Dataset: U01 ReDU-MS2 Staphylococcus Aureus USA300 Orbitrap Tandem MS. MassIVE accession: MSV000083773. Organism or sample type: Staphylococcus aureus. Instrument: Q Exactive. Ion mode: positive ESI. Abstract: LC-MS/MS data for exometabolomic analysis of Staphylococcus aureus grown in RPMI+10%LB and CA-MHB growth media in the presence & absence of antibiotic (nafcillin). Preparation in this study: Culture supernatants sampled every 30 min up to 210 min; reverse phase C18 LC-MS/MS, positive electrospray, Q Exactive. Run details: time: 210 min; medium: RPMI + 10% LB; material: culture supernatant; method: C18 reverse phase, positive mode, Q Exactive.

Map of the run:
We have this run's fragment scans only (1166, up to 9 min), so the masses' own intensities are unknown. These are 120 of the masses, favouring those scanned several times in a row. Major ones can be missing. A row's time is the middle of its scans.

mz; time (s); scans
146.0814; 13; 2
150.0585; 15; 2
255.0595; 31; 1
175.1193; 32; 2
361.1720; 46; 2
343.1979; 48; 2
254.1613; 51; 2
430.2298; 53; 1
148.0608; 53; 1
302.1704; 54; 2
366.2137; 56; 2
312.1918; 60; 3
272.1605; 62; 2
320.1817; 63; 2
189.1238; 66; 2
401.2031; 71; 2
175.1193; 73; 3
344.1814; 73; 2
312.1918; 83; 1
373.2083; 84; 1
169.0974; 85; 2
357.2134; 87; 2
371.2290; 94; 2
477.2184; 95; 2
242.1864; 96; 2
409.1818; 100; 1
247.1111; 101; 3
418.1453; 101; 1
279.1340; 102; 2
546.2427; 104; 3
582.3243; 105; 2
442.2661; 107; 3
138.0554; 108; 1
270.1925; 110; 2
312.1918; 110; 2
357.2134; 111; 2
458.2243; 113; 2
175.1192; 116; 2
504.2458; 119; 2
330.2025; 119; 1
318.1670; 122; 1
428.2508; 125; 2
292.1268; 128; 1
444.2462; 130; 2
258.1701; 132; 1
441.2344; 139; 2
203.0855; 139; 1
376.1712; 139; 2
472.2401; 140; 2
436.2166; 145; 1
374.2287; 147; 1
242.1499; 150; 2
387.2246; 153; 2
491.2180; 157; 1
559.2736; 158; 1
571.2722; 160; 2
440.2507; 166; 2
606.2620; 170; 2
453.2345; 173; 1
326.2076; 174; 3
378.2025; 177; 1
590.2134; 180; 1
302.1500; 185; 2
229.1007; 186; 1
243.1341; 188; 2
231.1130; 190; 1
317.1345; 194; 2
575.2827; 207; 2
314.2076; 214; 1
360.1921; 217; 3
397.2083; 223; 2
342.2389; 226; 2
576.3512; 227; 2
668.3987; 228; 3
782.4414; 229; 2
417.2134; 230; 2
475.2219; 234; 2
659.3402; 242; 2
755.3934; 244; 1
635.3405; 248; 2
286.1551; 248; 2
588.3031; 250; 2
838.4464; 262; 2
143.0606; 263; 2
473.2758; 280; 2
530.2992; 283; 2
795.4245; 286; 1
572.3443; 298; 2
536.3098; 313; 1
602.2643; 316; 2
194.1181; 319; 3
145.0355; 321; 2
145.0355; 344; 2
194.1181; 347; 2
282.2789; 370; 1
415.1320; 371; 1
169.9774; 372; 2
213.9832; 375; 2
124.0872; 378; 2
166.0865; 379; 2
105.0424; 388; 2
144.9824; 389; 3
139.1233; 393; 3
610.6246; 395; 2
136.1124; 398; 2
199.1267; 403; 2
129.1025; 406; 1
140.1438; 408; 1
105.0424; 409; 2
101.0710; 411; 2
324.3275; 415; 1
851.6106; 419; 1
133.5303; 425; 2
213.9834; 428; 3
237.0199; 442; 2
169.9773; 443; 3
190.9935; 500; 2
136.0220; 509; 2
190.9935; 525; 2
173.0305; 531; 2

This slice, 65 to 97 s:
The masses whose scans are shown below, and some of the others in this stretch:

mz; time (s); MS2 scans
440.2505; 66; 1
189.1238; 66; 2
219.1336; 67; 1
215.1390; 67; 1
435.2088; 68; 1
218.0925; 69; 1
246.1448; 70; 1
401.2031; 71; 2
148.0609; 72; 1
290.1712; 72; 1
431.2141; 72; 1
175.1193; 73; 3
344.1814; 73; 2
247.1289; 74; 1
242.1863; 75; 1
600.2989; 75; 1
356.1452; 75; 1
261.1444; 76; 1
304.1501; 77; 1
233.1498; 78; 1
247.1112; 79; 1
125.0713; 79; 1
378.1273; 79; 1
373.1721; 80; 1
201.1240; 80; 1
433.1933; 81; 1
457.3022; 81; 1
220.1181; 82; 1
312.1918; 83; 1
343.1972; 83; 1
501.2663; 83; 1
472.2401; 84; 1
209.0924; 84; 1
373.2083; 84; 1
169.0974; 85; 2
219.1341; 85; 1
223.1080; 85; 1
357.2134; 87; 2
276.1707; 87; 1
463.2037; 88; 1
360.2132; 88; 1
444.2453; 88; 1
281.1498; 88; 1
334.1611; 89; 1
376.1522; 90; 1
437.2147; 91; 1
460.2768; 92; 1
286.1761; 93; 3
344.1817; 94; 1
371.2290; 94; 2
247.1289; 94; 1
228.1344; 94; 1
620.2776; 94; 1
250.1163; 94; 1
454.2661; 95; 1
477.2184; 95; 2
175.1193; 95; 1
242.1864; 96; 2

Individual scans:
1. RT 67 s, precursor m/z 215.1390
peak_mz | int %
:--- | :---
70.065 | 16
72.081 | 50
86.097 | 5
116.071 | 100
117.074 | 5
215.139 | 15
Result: Putatively Valylproline (C10H18N2O3, [M+H]+): CC(C)C(N)C(=O)N1CCCC1C(=O)O. Belongs to Organic acids and derivatives / Carboxylic acids and derivatives.
Peaks:
m/z 70.065 C4H8N+ pyrrolinium (proline/pyrrolidine immonium)
m/z 72.081 C4H10N+ valine immonium
m/z 86.097 C5H12N+
m/z 116.071 C5H10NO2+ from *N1CCCC1C(=O)O
m/z 215.139 precursor

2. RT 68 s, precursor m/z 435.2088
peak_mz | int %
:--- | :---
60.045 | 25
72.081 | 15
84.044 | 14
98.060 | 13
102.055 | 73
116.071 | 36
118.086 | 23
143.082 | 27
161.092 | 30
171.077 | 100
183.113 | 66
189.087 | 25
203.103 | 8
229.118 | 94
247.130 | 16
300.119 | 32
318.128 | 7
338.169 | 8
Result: Ion C17H31N4O9+, likely [M+H]+ of C17H30N4O9; structure open. Estimated probability 0.98. Class: Polypeptides.
Ranked candidates for C17H30N4O9 [M+H]+:
CC(C)C(NC(=O)C(CCC(=O)O)NC(=O)C(NC(=O)C(N)CO)C(C)O)C(=O)O (in silico) 0.13
not listed 0.87
Peaks:
m/z 60.045 C2H6NO+
m/z 72.081 C4H10N+
m/z 84.044 C4H6NO+
m/z 98.060 C5H8NO+
m/z 102.055 C4H8NO2+
m/z 116.071 C5H10NO2+
m/z 118.086 C5H12NO2+
m/z 143.082 C6H11N2O2+
m/z 161.092 C6H13N2O3+
m/z 171.077 C7H11N2O3+
m/z 183.113 C9H15N2O2+
m/z 189.087 C7H13N2O4+
m/z 203.103 C8H15N2O4+
m/z 229.118 C10H17N2O4+
m/z 247.130 C10H19N2O5+
m/z 300.119 C12H18N3O6+

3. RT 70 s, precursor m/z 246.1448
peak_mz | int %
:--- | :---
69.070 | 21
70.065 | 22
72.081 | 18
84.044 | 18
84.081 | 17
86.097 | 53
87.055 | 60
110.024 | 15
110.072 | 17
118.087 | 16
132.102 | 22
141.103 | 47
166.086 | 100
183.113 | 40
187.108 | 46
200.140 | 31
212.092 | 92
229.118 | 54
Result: Ion C10H20N3O4+, likely [M+H]+ of C10H19N3O4; structure open. Estimated probability 0.96. Class: Carboxylic acids and derivatives.
Ranked candidates for C10H19N3O4 [M+H]+:
Asparaginyl-Isoleucine, CCC(C)C(NC(=O)C(N)CC(N)=O)C(=O)O 0.18
Asn-Leu, CC(C)CC(NC(=O)C(N)CC(N)=O)C(=O)O 0.04
not listed 0.78
Peaks:
m/z 69.070 C5H9+
m/z 70.065 C4H8N+
m/z 72.081 C4H10N+
m/z 84.044 C4H6NO+
m/z 84.081 C5H10N+
m/z 86.097 C5H12N+
m/z 87.055 C3H7N2O+
m/z 110.024 C5H4NO2+
m/z 110.072 C5H8N3+
m/z 118.087 C5H12NO2+
m/z 132.102 C6H14NO2+
m/z 141.103 C7H13N2O+
m/z 166.086 C9H12NO2+
m/z 183.113 C9H15N2O2+ (CH5NO2 lost)
m/z 187.108 C8H15N2O3+ (C2H5NO lost)
m/z 200.140 C9H18N3O2+ (CH2O2 lost)
m/z 229.118 C10H17N2O4+ (NH3 lost)

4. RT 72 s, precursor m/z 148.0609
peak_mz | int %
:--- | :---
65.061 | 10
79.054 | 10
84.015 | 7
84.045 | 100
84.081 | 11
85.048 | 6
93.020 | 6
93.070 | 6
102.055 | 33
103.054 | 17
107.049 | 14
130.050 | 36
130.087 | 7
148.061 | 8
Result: C5H9NO4, seen as [M+H]+; assigned to glutamic acid, NC(CCC(=O)O)C(=O)O. Estimated probability 0.93. Class: Carboxylic acids and derivatives.
Ranked candidates for C5H9NO4 [M+H]+:
glutamic acid, NC(CCC(=O)O)C(=O)O 0.93
not listed 0.07
Peaks:
m/z 84.045 C4H6NO+ (CH2O2 + H2O lost)
m/z 102.055 C4H8NO2+ (CH2O2 lost)
m/z 130.050 C5H8NO3+ (H2O lost)
m/z 148.061 precursor

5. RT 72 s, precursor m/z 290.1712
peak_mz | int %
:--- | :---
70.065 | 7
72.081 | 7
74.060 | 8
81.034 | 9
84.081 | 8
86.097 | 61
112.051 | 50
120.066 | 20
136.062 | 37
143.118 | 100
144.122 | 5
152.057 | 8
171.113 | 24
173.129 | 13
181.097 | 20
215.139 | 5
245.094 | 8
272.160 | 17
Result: Ion C12H24N3O5+, likely [M+H]+ of C12H23N3O5; structure open. Estimated probability 0.94.
Peaks:
m/z 70.065 C4H8N+
m/z 72.081 C4H10N+
m/z 74.060 C3H8NO+
m/z 81.034 C5H5O+
m/z 84.081 C5H10N+
m/z 86.097 C5H12N+
m/z 112.051 C4H6N3O+
m/z 120.066 C4H10NO3+
m/z 143.118 C7H15N2O+
m/z 171.113 C8H15N2O2+
m/z 173.129 C8H17N2O2+
m/z 181.097 C9H13N2O2+
m/z 215.139 C10H19N2O3+ (C2H5NO2 lost)
m/z 272.160 C12H22N3O4+ (H2O lost)

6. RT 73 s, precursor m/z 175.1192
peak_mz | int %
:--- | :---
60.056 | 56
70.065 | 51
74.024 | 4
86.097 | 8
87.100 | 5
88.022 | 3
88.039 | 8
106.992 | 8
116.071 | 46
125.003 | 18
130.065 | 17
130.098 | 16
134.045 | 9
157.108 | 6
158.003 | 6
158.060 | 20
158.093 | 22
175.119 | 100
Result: C6H14N4O2, [M+H]+: Arginine or an isomer (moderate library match). N=C(N)NCCCC(N)C(=O)O. Belongs to Organic acids and derivatives > Carboxylic acids and derivatives.
Peaks:
m/z 70.065 C4H8N+
m/z 116.071 C5H10NO2+ (CH5N3 lost)
m/z 130.098 C5H12N3O+ (CH3NO lost)
m/z 157.108 C6H13N4O+ (H2O lost)
m/z 158.093 C6H12N3O2+ (NH3 lost)
m/z 175.119 precursor

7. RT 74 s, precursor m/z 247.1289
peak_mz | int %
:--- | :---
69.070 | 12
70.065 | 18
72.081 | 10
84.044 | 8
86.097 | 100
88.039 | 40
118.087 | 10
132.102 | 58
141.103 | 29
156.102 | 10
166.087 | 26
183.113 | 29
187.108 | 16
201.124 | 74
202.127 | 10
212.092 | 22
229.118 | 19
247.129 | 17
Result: Level 2: aspartylleucine | C10H18N2O5 | [M+H]+ | CC(C)CC(NC(=O)C(N)CC(=O)O)C(=O)O Regioisomers cannot be ruled out by MS2. Class: Organic acids and derivatives / Carboxylic acids and derivatives.
Peaks:
m/z 69.070 C5H9+
m/z 70.065 C4H8N+
m/z 72.081 C4H10N+
m/z 84.044 C4H6NO+
m/z 86.097 C5H12N+
m/z 88.039 C3H6NO2+
m/z 132.102 C6H14NO2+
m/z 141.103 C7H13N2O+
m/z 156.102 C8H14NO2+ (C2H5NO3 lost)
m/z 166.087 C9H12NO2+
m/z 183.113 C9H15N2O2+ (CH2O2 + H2O lost)
m/z 187.108 C8H15N2O3+ (C2H4O2 lost)
m/z 201.124 C9H17N2O3+ (CH2O2 lost)
m/z 212.092 C10H14NO4+ (H2O + NH3 lost)
m/z 229.118 C10H17N2O4+ (H2O lost)
m/z 247.129 precursor

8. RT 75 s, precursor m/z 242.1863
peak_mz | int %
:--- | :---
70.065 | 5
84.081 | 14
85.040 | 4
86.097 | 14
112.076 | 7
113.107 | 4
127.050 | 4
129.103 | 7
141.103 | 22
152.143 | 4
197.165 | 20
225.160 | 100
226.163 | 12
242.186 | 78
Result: Ion C12H24N3O2+, likely [M+H]+ of C12H23N3O2; structure open. Estimated probability 0.74.
Ranked candidates for C12H23N3O2 [M+H]+:
3-(4-aminobutyl)-6-(2-methylpropyl)piperazine-2,5-dione, CC(C)CC1NC(=O)C(CCCCN)NC1=O 0.40
3-(4-aminobutyl)-6-[(2S)-butan-2-yl]piperazine-2,5-dione, CCC(C)C1NC(=O)C(CCCCN)NC1=O (in silico) 0.10
not listed 0.50
Peaks:
m/z 70.065 C4H8N+
m/z 84.081 C5H10N+
m/z 85.040 C3H5N2O+
m/z 86.097 C5H12N+
m/z 112.076 C6H10NO+
m/z 129.103 C6H13N2O+
m/z 141.103 C7H13N2O+
m/z 152.143 C10H18N+ (C2H6N2O2 lost)
m/z 197.165 C11H21N2O+ (CH3NO lost)
m/z 225.160 C12H21N2O2+ (NH3 lost)
m/z 242.186 precursor

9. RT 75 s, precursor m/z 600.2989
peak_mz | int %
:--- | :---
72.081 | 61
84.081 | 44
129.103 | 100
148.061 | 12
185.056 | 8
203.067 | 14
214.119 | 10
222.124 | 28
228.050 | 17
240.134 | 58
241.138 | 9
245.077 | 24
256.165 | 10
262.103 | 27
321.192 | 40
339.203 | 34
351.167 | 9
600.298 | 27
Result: Ion C25H42N7O10+, likely [M+H]+ of C25H41N7O10; structure open. Estimated probability 0.93. Class: Peptidomimetics.
Ranked candidates for C25H41N7O10 [M+H]+:
CC(C)C(NC(=O)C(CCCCN)NC(=O)C1CCC(=O)N1)C(=O)NC(CC(N)=O)C(=O)NC(CCC(=O)O)C(=O)O (in silico) 0.18
not listed 0.82
Peaks:
m/z 72.081 C4H10N+
m/z 84.081 C5H10N+
m/z 129.103 C6H13N2O+
m/z 148.061 C5H10NO4+
m/z 203.067 C7H11N2O5+
m/z 214.119 C9H16N3O3+
m/z 222.124 C11H16N3O2+
m/z 228.050 C9H10NO6+
m/z 240.134 C11H18N3O3+
m/z 245.077 C9H13N2O6+
m/z 256.165 C12H22N3O3+
m/z 262.103 C9H16N3O6+
m/z 600.298 precursor

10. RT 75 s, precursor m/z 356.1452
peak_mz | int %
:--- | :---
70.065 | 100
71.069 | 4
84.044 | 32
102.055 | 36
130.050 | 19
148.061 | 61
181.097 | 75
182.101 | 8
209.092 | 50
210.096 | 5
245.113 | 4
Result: Ion C15H22N3O7+, likely [M+H]+ of C15H21N3O7; structure open. Estimated probability 0.93. Class: Polypeptides.
Ranked candidates:
O=C(O)CCC(NC(=O)C1CCCN1C(=O)C1CCC(=O)N1)C(=O)O as [M+H]+ (in silico) 0.18
Glu-Pro-Glu, NC(CCC(=O)O)C(=O)N1CCCC1C(=O)NC(CCC(=O)O)C(=O)O as [M+H-H2O]+ 0.04
not listed 0.78
Peaks:
m/z 70.065 C4H8N+
m/z 84.044 C4H6NO+
m/z 102.055 C4H8NO2+
m/z 130.050 C5H8NO3+
m/z 148.061 C5H10NO4+
m/z 181.097 C9H13N2O2+
m/z 209.092 C10H13N2O3+

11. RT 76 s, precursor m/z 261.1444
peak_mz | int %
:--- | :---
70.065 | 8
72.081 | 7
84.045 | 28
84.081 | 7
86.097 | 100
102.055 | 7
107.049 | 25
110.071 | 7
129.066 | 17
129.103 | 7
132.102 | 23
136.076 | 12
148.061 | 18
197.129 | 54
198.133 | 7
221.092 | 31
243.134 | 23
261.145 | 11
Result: Ion C11H21N2O5+, likely [M+H]+ of C11H20N2O5; structure open. Estimated probability 0.96. Class: Carboxylic acids and derivatives.
Ranked candidates for C11H20N2O5 [M+H]+:
Glu-Leu, CC(C)CC(NC(=O)C(N)CCC(=O)O)C(=O)O 0.19
glutamylisoleucine, CCC(C)C(NC(=O)C(N)CCC(=O)O)C(=O)O 0.10
not listed 0.71
Peaks:
m/z 70.065 C4H8N+
m/z 72.081 C4H10N+
m/z 84.045 C4H6NO+
m/z 84.081 C5H10N+
m/z 86.097 C5H12N+
m/z 102.055 C4H8NO2+
m/z 107.049 C7H7O+
m/z 129.066 C5H9N2O2+
m/z 129.103 C6H13N2O+
m/z 132.102 C6H14NO2+
m/z 136.076 C8H10NO+
m/z 148.061 C5H10NO4+
m/z 197.129 C10H17N2O2+ (CH2O2 + H2O lost)
m/z 243.134 C11H19N2O4+ (H2O lost)
m/z 261.145 precursor

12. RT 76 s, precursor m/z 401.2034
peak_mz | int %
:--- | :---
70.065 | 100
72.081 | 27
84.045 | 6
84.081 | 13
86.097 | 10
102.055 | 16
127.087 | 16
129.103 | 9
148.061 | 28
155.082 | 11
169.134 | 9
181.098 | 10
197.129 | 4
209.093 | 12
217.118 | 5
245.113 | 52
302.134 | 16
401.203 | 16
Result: Ion C17H29N4O7+, likely [M+H]+ of C17H28N4O7; structure open. Estimated probability 0.98. Class: Polypeptides.
Ranked candidates for C17H28N4O7 [M+H]+:
CC(C)C(N)C(=O)NCC(=O)N1CCCC1C(=O)NC(CCC(=O)O)C(=O)O (in silico) 0.17
not listed 0.83
Peaks:
m/z 70.065 C4H8N+
m/z 72.081 C4H10N+
m/z 84.045 C4H6NO+
m/z 84.081 C5H10N+
m/z 86.097 C5H12N+
m/z 102.055 C4H8NO2+
m/z 127.087 C6H11N2O+
m/z 129.103 C6H13N2O+
m/z 148.061 C5H10NO4+
m/z 155.082 C7H11N2O2+
m/z 169.134 C9H17N2O+
m/z 181.098 C9H13N2O2+
m/z 209.093 C10H13N2O3+
m/z 217.118 C9H17N2O4+
m/z 245.113 C10H17N2O5+
m/z 302.134 C12H20N3O6+ (C5H9NO lost)
m/z 401.203 precursor

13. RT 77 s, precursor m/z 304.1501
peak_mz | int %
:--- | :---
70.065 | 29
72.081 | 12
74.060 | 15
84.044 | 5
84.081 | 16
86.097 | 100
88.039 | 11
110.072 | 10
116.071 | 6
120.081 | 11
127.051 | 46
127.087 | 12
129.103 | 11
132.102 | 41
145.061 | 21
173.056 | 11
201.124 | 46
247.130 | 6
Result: Ion C12H22N3O6+, likely [M+H]+ of C12H21N3O6; structure open. Estimated probability 0.98.
Ranked candidates for C12H21N3O6 [M+H]+:
Gly-Asp-Ile, CCC(C)C(NC(=O)C(CC(=O)O)NC(=O)CN)C(=O)O 0.11
not listed 0.89
Peaks:
m/z 70.065 C4H8N+
m/z 72.081 C4H10N+
m/z 74.060 C3H8NO+
m/z 84.044 C4H6NO+
m/z 84.081 C5H10N+
m/z 86.097 C5H12N+
m/z 88.039 C3H6NO2+
m/z 110.072 C5H8N3+
m/z 116.071 C5H10NO2+
m/z 120.081 C8H10N+
m/z 127.051 C5H7N2O2+
m/z 127.087 C6H11N2O+
m/z 129.103 C6H13N2O+
m/z 132.102 C6H14NO2+
m/z 145.061 C5H9N2O3+
m/z 173.056 C6H9N2O4+
m/z 201.124 C9H17N2O3+
m/z 247.130 C10H19N2O5+ (C2H3NO lost)

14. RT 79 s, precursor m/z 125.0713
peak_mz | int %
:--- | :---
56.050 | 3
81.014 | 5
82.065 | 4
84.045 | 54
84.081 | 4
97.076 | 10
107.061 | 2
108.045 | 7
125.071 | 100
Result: Composition C6H9N2O+; not identified further. Estimated probability 1.00.
Peaks:
m/z 56.050 C3H6N+ (C3H3NO lost)
m/z 82.065 C5H8N+ (HNCO lost)
m/z 84.045 C4H6NO+ (C2H3N lost)
m/z 97.076 C5H9N2+ (CO lost)
m/z 108.045 C6H6NO+ (NH3 lost)
m/z 125.071 precursor

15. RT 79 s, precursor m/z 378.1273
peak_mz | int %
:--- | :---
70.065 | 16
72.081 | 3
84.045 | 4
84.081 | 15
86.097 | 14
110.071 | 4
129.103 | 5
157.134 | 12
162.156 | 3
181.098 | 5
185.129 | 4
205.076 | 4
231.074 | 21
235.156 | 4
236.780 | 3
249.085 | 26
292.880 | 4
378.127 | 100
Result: Comes out with scan 10, and the two masses fit one molecule, C15H21N3O7, as [M+H]+ there and [M+Na]+ here. The ion is then C15H21N3NaO7+.
Peaks:
m/z 70.065 C4H8N+
m/z 72.081 C4H10N+
m/z 84.045 C4H6NO+
m/z 84.081 C5H10N+
m/z 86.097 C5H12N+
m/z 110.071 C5H8N3+
m/z 129.103 C6H13N2O+
m/z 157.134 C8H17N2O+
m/z 181.098 C9H13N2O2+
m/z 185.129 C9H17N2O2+
m/z 205.076 C14H9N2+
m/z 231.074 C10H12N2NaO3+
m/z 249.085 C10H14N2NaO4+
m/z 378.127 precursor

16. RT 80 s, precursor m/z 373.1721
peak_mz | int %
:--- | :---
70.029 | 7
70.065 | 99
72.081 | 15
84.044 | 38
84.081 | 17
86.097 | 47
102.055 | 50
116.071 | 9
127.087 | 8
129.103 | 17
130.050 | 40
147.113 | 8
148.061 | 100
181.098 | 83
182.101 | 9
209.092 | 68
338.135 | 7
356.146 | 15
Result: Appears at about the same time as scan 10, and together they fit one molecule, C15H21N3O7, as [M+H]+ there and [M+NH4]+ here. The ion is then C15H25N4O7+.
Peaks:
m/z 70.029 C3H4NO+
m/z 70.065 C4H8N+
m/z 72.081 C4H10N+
m/z 84.044 C4H6NO+
m/z 84.081 C5H10N+
m/z 86.097 C5H12N+
m/z 102.055 C4H8NO2+
m/z 116.071 C5H10NO2+
m/z 127.087 C6H11N2O+
m/z 129.103 C6H13N2O+
m/z 130.050 C5H8NO3+
m/z 147.113 C6H15N2O2+
m/z 148.061 C5H10NO4+
m/z 181.098 C9H13N2O2+
m/z 209.092 C10H13N2O3+
m/z 338.135 C15H20N3O6+ (H2O + NH3 lost)
m/z 356.146 C15H22N3O7+ (NH3 lost)

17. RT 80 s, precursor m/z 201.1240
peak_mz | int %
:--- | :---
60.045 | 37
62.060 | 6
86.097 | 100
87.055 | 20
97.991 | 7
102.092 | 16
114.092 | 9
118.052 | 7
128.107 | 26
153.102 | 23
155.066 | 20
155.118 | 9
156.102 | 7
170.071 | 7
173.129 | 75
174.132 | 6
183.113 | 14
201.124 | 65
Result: Composition C9H17N2O3+; not identified further. May be an in-source fragment. Estimated probability 0.99.
Peaks:
m/z 60.045 C2H6NO+
m/z 62.060 C2H8NO+
m/z 86.097 C5H12N+
m/z 87.055 C3H7N2O+
m/z 102.092 C5H12NO+ (C4H5NO2 lost)
m/z 114.092 C6H12NO+ (C3H5NO2 lost)
m/z 128.107 C7H14NO+ (C2H3NO2 lost)
m/z 153.102 C8H13N2O+ (CH4O2 lost)
m/z 155.118 C8H15N2O+ (CH2O2 lost)
m/z 156.102 C8H14NO2+ (CH3NO lost)
m/z 173.129 C8H17N2O2+ (CO lost)
m/z 183.113 C9H15N2O2+ (H2O lost)
m/z 201.124 precursor

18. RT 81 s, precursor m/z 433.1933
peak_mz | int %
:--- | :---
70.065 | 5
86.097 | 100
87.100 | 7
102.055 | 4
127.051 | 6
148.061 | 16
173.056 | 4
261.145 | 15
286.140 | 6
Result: Ion C17H29N4O9+, likely [M+H]+ of C17H28N4O9; structure open. Estimated probability 0.99. Class: Polypeptides.
Ranked candidates for C17H28N4O9 [M+H]+:
CC(C)CC(NC(=O)C(CC(=O)O)NC(=O)CN)C(=O)NC(CCC(=O)O)C(=O)O (in silico) 0.19
not listed 0.81
Peaks:
m/z 70.065 C4H8N+
m/z 86.097 C5H12N+
m/z 102.055 C4H8NO2+
m/z 127.051 C5H7N2O2+
m/z 148.061 C5H10NO4+
m/z 173.056 C6H9N2O4+
m/z 261.145 C11H21N2O5+
m/z 286.140 C12H20N3O5+

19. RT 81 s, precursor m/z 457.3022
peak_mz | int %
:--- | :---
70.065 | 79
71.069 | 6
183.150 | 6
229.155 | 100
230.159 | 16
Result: Composition C22H41N4O6+; not identified further. Estimated probability 0.98. Class: Carboxylic acids and derivatives.
Peaks:
m/z 70.065 C4H8N+
m/z 183.150 C10H19N2O+
m/z 229.155 C11H21N2O3+

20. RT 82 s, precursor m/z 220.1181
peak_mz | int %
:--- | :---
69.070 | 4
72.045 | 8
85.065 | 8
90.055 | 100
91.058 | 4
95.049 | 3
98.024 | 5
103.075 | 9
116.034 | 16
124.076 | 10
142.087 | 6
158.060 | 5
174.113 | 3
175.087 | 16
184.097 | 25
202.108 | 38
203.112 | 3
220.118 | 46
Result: Neutral formula C9H17NO5 ([M+H]+); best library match pantothenic acid, SMILES N(CCC(=O)O)C(=O)C(O)C(C)(C)CO. Compound class: Organic oxygen compounds > Organooxygen compounds.
Peaks:
m/z 69.070 C5H9+
m/z 72.045 C3H6NO+
m/z 85.065 C5H9O+
m/z 90.055 C3H8NO2+
m/z 95.049 C6H7O+
m/z 98.024 C4H4NO2+
m/z 103.075 C5H11O2+ from *C(O)C(C)(C)CO
m/z 116.034 C4H6NO3+ from *C(=O)NCCC(=O)O
m/z 124.076 C7H10NO+
m/z 142.087 C7H12NO2+ (C2H6O3 lost)
m/z 174.113 C8H16NO3+ (CH2O2 lost)
m/z 184.097 C9H14NO3+ (2 H2O lost)
m/z 202.108 C9H16NO4+ (H2O lost)
m/z 220.118 precursor

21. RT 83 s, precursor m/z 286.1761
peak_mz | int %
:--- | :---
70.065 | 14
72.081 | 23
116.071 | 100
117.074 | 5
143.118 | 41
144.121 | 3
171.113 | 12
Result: Ion C13H24N3O4+, likely [M+H]+ of C13H23N3O4; structure open. Estimated probability 1.00. Class: Carboxylic acids and derivatives.
Ranked candidates for C13H23N3O4 [M+H]+:
Ala-Val-Pro, CC(N)C(=O)NC(C(=O)N1CCCC1C(=O)O)C(C)C 0.51
Val-Ala-Pro, CC(NC(=O)C(N)C(C)C)C(=O)N1CCCC1C(=O)O 0.04
CC(C)CC(N)C(=O)NCC(=O)N1CCCC1C(=O)O 0.04
not listed 0.41
Peaks:
m/z 70.065 C4H8N+
m/z 72.081 C4H10N+
m/z 116.071 C5H10NO2+
m/z 143.118 C7H15N2O+
m/z 171.113 C8H15N2O2+

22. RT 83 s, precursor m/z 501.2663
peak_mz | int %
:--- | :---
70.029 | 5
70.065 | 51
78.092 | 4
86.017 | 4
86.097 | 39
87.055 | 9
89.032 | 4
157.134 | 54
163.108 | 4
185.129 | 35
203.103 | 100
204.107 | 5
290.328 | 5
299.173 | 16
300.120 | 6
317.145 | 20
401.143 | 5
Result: Ion C21H37N6O8+, likely [M+H]+ of C21H36N6O8; structure open. Estimated probability 0.96. Class: Polypeptides.
Ranked candidates for C21H36N6O8 [M+H]+:
CC(C)CC(NC(=O)C(C)N)C(=O)NC(CC(N)=O)C(=O)N1CCCC1C(=O)NC(CO)C(=O)O (in silico) 0.16
CC(C)CC(NC(=O)C(C)N)C(=O)NC(CC(N)=O)C(=O)NC(CO)C(=O)N1CCCC1C(=O)O 0.03
not listed 0.81
Peaks:
m/z 70.029 C3H4NO+
m/z 70.065 C4H8N+
m/z 86.097 C5H12N+
m/z 87.055 C3H7N2O+
m/z 157.134 C8H17N2O+
m/z 163.108 C6H15N2O3+
m/z 185.129 C9H17N2O2+
m/z 203.103 C8H15N2O4+
m/z 299.173 C15H25NO5+•
m/z 300.120 C12H18N3O6+
m/z 317.145 C12H21N4O6+
m/z 401.143 C14H21N6O8+

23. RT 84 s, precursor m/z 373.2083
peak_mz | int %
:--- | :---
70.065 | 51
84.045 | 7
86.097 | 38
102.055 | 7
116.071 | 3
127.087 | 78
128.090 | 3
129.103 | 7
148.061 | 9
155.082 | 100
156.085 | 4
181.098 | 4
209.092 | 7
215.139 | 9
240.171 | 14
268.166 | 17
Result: Ion C16H29N4O6+, likely [M+H]+ of C16H28N4O6; structure open. Estimated probability 1.00. Class: Polypeptides.
Peaks:
m/z 70.065 C4H8N+
m/z 84.045 C4H6NO+
m/z 86.097 C5H12N+
m/z 102.055 C4H8NO2+
m/z 127.087 C6H11N2O+
m/z 129.103 C6H13N2O+
m/z 148.061 C5H10NO4+
m/z 155.082 C7H11N2O2+
m/z 209.092 C10H13N2O3+
m/z 215.139 C10H19N2O3+
m/z 240.171 C12H22N3O2+
m/z 268.166 C13H22N3O3+

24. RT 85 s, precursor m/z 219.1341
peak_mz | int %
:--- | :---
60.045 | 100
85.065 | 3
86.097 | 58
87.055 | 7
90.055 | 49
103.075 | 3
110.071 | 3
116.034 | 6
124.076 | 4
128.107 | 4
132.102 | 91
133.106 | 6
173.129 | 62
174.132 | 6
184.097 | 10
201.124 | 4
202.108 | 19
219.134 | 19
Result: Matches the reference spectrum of Serylleucine. Formula C9H18N2O4, ion [M+H]+, structure CC(C)CC(NC(=O)C(N)CO)C(=O)O. No standard was run, so an isomer is possible. Class: Organic acids and derivatives > Carboxylic acids and derivatives.
Peaks:
m/z 60.045 C2H6NO+
m/z 86.097 C5H12N+
m/z 87.055 C3H7N2O+
m/z 90.055 C3H8NO2+
m/z 128.107 C7H14NO+ (C2H5NO3 lost)
m/z 132.102 C6H14NO2+ (C3H5NO2 lost)
m/z 173.129 C8H17N2O2+ (CH2O2 lost)
m/z 184.097 C9H14NO3+ (H2O + NH3 lost)
m/z 201.124 C9H17N2O3+ (H2O lost)
m/z 202.108 C9H16NO4+ (NH3 lost)
m/z 219.134 precursor

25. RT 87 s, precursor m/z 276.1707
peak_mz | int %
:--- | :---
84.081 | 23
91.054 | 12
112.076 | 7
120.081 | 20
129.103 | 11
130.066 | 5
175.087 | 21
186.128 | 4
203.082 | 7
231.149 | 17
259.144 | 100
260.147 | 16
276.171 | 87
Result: Composition C15H22N3O2+; not identified further. Estimated probability 1.00. Class: Carboxylic acids and derivatives.
Ranked candidates for C15H21N3O2 [M+H]+:
3-(4-aminobutyl)-6-benzylpiperazine-2,5-dione, NCCCCC1NC(=O)C(Cc2ccccc2)NC1=O 0.41
not listed 0.59
Peaks:
m/z 84.081 C5H10N+
m/z 91.054 C7H7+
m/z 112.076 C6H10NO+
m/z 120.081 C8H10N+
m/z 129.103 C6H13N2O+
m/z 130.066 C9H8N+
m/z 175.087 C10H11N2O+
m/z 186.128 C13H16N+ (C2H6N2O2 lost)
m/z 203.082 C11H11N2O2+ (C4H11N lost)
m/z 231.149 C14H19N2O+ (CH3NO lost)
m/z 259.144 C15H19N2O2+ (NH3 lost)
m/z 276.171 precursor

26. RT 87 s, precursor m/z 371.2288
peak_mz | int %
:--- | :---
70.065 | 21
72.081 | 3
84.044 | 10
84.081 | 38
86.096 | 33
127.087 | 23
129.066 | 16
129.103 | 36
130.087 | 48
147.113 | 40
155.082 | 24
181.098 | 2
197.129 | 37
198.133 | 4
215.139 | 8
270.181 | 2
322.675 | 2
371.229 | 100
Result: Composition C17H31N4O5+; not identified further. Estimated probability 1.00. Class: Polypeptides.
Ranked candidates:
Pyroglutamylisoleucyllysine, CCC(C)C(NC(=O)C1CCC(=O)N1)C(=O)NC(CCCCN)C(=O)O as [M+H]+ 0.21
PyroGlu-Leu-Lys, CC(C)CC(NC(=O)C1CCC(=O)N1)C(=O)NC(CCCCN)C(=O)O as [M+H]+ 0.07
glutamylisoleucyllysine, CCC(C)C(NC(=O)C(N)CCC(=O)O)C(=O)NC(CCCCN)C(=O)O as [M+H-H2O]+ 0.04
glutamylleucyllysine, CC(C)CC(NC(=O)C(N)CCC(=O)O)C(=O)NC(CCCCN)C(=O)O as [M+H-H2O]+ 0.04
not listed 0.64
Peaks:
m/z 70.065 C4H8N+
m/z 72.081 C4H10N+
m/z 84.044 C4H6NO+
m/z 84.081 C5H10N+
m/z 86.096 C5H12N+
m/z 127.087 C6H11N2O+
m/z 129.066 C5H9N2O2+
m/z 129.103 C6H13N2O+
m/z 130.087 C6H12NO2+
m/z 147.113 C6H15N2O2+
m/z 155.082 C7H11N2O2+
m/z 181.098 C9H13N2O2+
m/z 197.129 C10H17N2O2+
m/z 215.139 C10H19N2O3+
m/z 270.181 C13H24N3O3+
m/z 371.229 precursor

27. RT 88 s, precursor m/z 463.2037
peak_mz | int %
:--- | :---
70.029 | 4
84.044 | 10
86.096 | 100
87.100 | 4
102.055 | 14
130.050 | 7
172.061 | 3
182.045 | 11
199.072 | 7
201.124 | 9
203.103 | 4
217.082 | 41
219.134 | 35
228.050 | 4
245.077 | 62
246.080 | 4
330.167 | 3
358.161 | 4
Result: Ion C18H31N4O10+, likely [M+H]+ of C18H30N4O10; structure open. Estimated probability 0.99. Class: Polypeptides.
Ranked candidates for C18H30N4O10 [M+H]+:
CC(C)CC(NC(=O)C(CCC(=O)O)NC(=O)C(N)CC(=O)O)C(=O)NC(CO)C(=O)O (in silico) 0.06
CCC(C)C(NC(=O)C(CCC(=O)O)NC(=O)C(N)CC(=O)O)C(=O)NC(CO)C(=O)O (in silico) 0.04
not listed 0.90
Peaks:
m/z 84.044 C4H6NO+
m/z 86.096 C5H12N+
m/z 102.055 C4H8NO2+
m/z 130.050 C5H8NO3+
m/z 182.045 C8H8NO4+
m/z 199.072 C8H11N2O4+
m/z 201.124 C9H17N2O3+
m/z 217.082 C8H13N2O5+
m/z 219.134 C9H19N2O4+
m/z 245.077 C9H13N2O6+

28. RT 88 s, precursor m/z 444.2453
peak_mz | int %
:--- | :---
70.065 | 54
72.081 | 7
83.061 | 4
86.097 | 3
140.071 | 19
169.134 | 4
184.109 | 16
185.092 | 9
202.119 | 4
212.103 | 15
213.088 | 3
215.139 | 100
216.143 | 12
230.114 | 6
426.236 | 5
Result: Ion C19H34N5O7+, likely [M+H]+ of C19H33N5O7; structure open. Estimated probability 1.00. Class: Carboxylic acids and derivatives.
Ranked candidates for C19H33N5O7 [M+H]+:
CC(C)C(NC(=O)C1CCCN1C(=O)C(NC(=O)C(N)CCC(N)=O)C(C)O)C(=O)O (in silico) 0.18
not listed 0.82
Peaks:
m/z 70.065 C4H8N+
m/z 72.081 C4H10N+
m/z 83.061 C4H7N2+
m/z 140.071 C7H10NO2+
m/z 184.109 C8H14N3O2+
m/z 185.092 C8H13N2O3+
m/z 212.103 C9H14N3O3+
m/z 215.139 C10H19N2O3+
m/z 230.114 C9H16N3O4+
m/z 426.236 C19H32N5O6+ (H2O lost)

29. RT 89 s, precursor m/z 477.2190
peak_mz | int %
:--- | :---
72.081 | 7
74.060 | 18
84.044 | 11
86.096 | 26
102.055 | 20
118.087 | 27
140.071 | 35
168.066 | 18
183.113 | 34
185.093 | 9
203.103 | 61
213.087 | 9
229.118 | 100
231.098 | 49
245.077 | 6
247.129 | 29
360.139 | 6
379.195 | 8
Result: Ion C19H33N4O10+, likely [M+H]+ of C19H32N4O10; structure open. Estimated probability 0.98. Class: Polypeptides.
Ranked candidates for C19H32N4O10 [M+H]+:
CC(C)C(NC(=O)C(CCC(=O)O)NC(=O)C(CCC(=O)O)NC(=O)C(N)C(C)O)C(=O)O (in silico) 0.16
not listed 0.84
Peaks:
m/z 72.081 C4H10N+
m/z 74.060 C3H8NO+
m/z 84.044 C4H6NO+
m/z 86.096 C5H12N+
m/z 102.055 C4H8NO2+
m/z 118.087 C5H12NO2+
m/z 140.071 C7H10NO2+
m/z 168.066 C8H10NO3+
m/z 183.113 C9H15N2O2+
m/z 185.093 C8H13N2O3+
m/z 203.103 C8H15N2O4+
m/z 213.087 C9H13N2O4+
m/z 229.118 C10H17N2O4+
m/z 231.098 C9H15N2O5+
m/z 245.077 C9H13N2O6+
m/z 247.129 C10H19N2O5+

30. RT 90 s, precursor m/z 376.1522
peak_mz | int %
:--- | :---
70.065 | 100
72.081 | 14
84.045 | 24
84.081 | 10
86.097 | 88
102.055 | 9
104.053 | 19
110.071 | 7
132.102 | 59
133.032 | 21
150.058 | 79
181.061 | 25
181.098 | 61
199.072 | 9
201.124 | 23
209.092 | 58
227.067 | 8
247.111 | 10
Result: Ion C15H26N3O6S+, likely [M+H]+ of C15H25N3O6S; structure open. Estimated probability 0.96.
Ranked candidates for C15H25N3O6S [M+H]+:
Glu-Pro-Met, CSCCC(NC(=O)C1CCCN1C(=O)C(N)CCC(=O)O)C(=O)O 0.11
Glu-Met-Pro, CSCCC(NC(=O)C(N)CCC(=O)O)C(=O)N1CCCC1C(=O)O 0.10
not listed 0.79
Peaks:
m/z 70.065 C4H8N+
m/z 72.081 C4H10N+
m/z 84.045 C4H6NO+
m/z 84.081 C5H10N+
m/z 86.097 C5H12N+
m/z 102.055 C4H8NO2+
m/z 104.053 C4H10NS+
m/z 110.071 C5H8N3+
m/z 132.102 C6H14NO2+
m/z 133.032 C5H9O2S+
m/z 150.058 C5H12NO2S+
m/z 181.061 C8H9N2O3+
m/z 181.098 C9H13N2O2+
m/z 199.072 C8H11N2O4+
m/z 201.124 C9H17N2O3+
m/z 209.092 C10H13N2O3+
m/z 227.067 C9H11N2O5+
m/z 247.111 C10H19N2O3S+

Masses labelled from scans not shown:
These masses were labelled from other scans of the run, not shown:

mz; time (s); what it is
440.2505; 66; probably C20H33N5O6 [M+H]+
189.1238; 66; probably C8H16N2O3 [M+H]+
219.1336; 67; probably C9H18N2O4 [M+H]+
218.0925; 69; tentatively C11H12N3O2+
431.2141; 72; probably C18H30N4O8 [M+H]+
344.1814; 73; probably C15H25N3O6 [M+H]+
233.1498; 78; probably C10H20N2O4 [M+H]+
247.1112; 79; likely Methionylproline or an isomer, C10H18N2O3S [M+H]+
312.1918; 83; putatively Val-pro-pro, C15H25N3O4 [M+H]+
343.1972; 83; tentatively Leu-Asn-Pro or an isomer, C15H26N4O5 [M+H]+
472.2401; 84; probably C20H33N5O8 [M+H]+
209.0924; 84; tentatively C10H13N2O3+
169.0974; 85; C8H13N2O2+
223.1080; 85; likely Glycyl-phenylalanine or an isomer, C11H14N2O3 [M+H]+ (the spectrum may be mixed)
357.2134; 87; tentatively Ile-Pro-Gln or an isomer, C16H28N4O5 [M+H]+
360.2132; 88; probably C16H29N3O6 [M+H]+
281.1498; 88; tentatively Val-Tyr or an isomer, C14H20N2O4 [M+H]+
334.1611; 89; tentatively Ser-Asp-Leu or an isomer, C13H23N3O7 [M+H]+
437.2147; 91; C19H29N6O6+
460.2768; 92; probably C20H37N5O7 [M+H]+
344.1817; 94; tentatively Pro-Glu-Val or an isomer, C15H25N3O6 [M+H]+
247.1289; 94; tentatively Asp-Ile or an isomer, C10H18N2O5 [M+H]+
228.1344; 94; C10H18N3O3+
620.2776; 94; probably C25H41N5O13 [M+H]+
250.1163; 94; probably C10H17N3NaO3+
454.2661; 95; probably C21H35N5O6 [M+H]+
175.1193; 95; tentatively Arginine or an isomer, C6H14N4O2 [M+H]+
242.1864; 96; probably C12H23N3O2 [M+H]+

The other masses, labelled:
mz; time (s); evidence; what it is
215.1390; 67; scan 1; putatively Valylproline, C10H18N2O3 [M+H]+
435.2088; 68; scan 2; probably C17H30N4O9 [M+H]+
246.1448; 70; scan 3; probably C10H19N3O4 [M+H]+
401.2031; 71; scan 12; probably C17H28N4O7 [M+H]+
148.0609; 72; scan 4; glutamic acid, C5H9NO4 [M+H]+
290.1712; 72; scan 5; probably C12H23N3O5 [M+H]+
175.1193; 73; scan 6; tentatively Arginine or an isomer, C6H14N4O2 [M+H]+
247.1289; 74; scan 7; putatively aspartylleucine or an isomer, C10H18N2O5 [M+H]+
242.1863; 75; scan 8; probably C12H23N3O2 [M+H]+
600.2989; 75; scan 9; probably C25H41N7O10 [M+H]+
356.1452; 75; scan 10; probably C15H21N3O7 [M+H]+
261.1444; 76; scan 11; probably C11H20N2O5 [M+H]+
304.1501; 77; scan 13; probably C12H21N3O6 [M+H]+
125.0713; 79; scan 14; C6H9N2O+
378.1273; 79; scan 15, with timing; probably [M+Na]+ of the molecule that gives 356.1452 (C15H21N3O7)
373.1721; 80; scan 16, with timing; probably [M+NH4]+ of the molecule that gives 356.1452 (C15H21N3O7)
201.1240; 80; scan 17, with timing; probably [M+H-H2O]+ of the molecule that gives 219.1341 (putatively Serylleucine or an isomer)
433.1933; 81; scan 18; probably C17H28N4O9 [M+H]+
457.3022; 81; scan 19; C22H41N4O6+
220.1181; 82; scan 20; putatively pantothenic acid, C9H17NO5 [M+H]+
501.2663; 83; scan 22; probably C21H36N6O8 [M+H]+
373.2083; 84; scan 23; probably C16H28N4O6 [M+H]+
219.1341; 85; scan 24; putatively Serylleucine or an isomer, C9H18N2O4 [M+H]+
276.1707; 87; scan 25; C15H22N3O2+
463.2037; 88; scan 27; probably C18H30N4O10 [M+H]+
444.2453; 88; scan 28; probably C19H33N5O7 [M+H]+
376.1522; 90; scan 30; probably C15H25N3O6S [M+H]+
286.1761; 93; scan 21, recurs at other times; probably C13H23N3O4 [M+H]+ (perhaps background, or a peak's tail)
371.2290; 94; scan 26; C17H31N4O5+
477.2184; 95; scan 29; probably C19H32N4O10 [M+H]+

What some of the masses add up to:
- At 75 s, 3 masses probably come from one molecule, C15H21N3O7: 356.1452 [M+H]+, 378.1273 [M+Na]+ and 373.1721 [M+NH4]+.
- At 85 s, 2 masses probably come from one molecule, putatively Serylleucine or an isomer (C9H18N2O4): 219.1341 [M+H]+ and 201.1240 [M+H-H2O]+.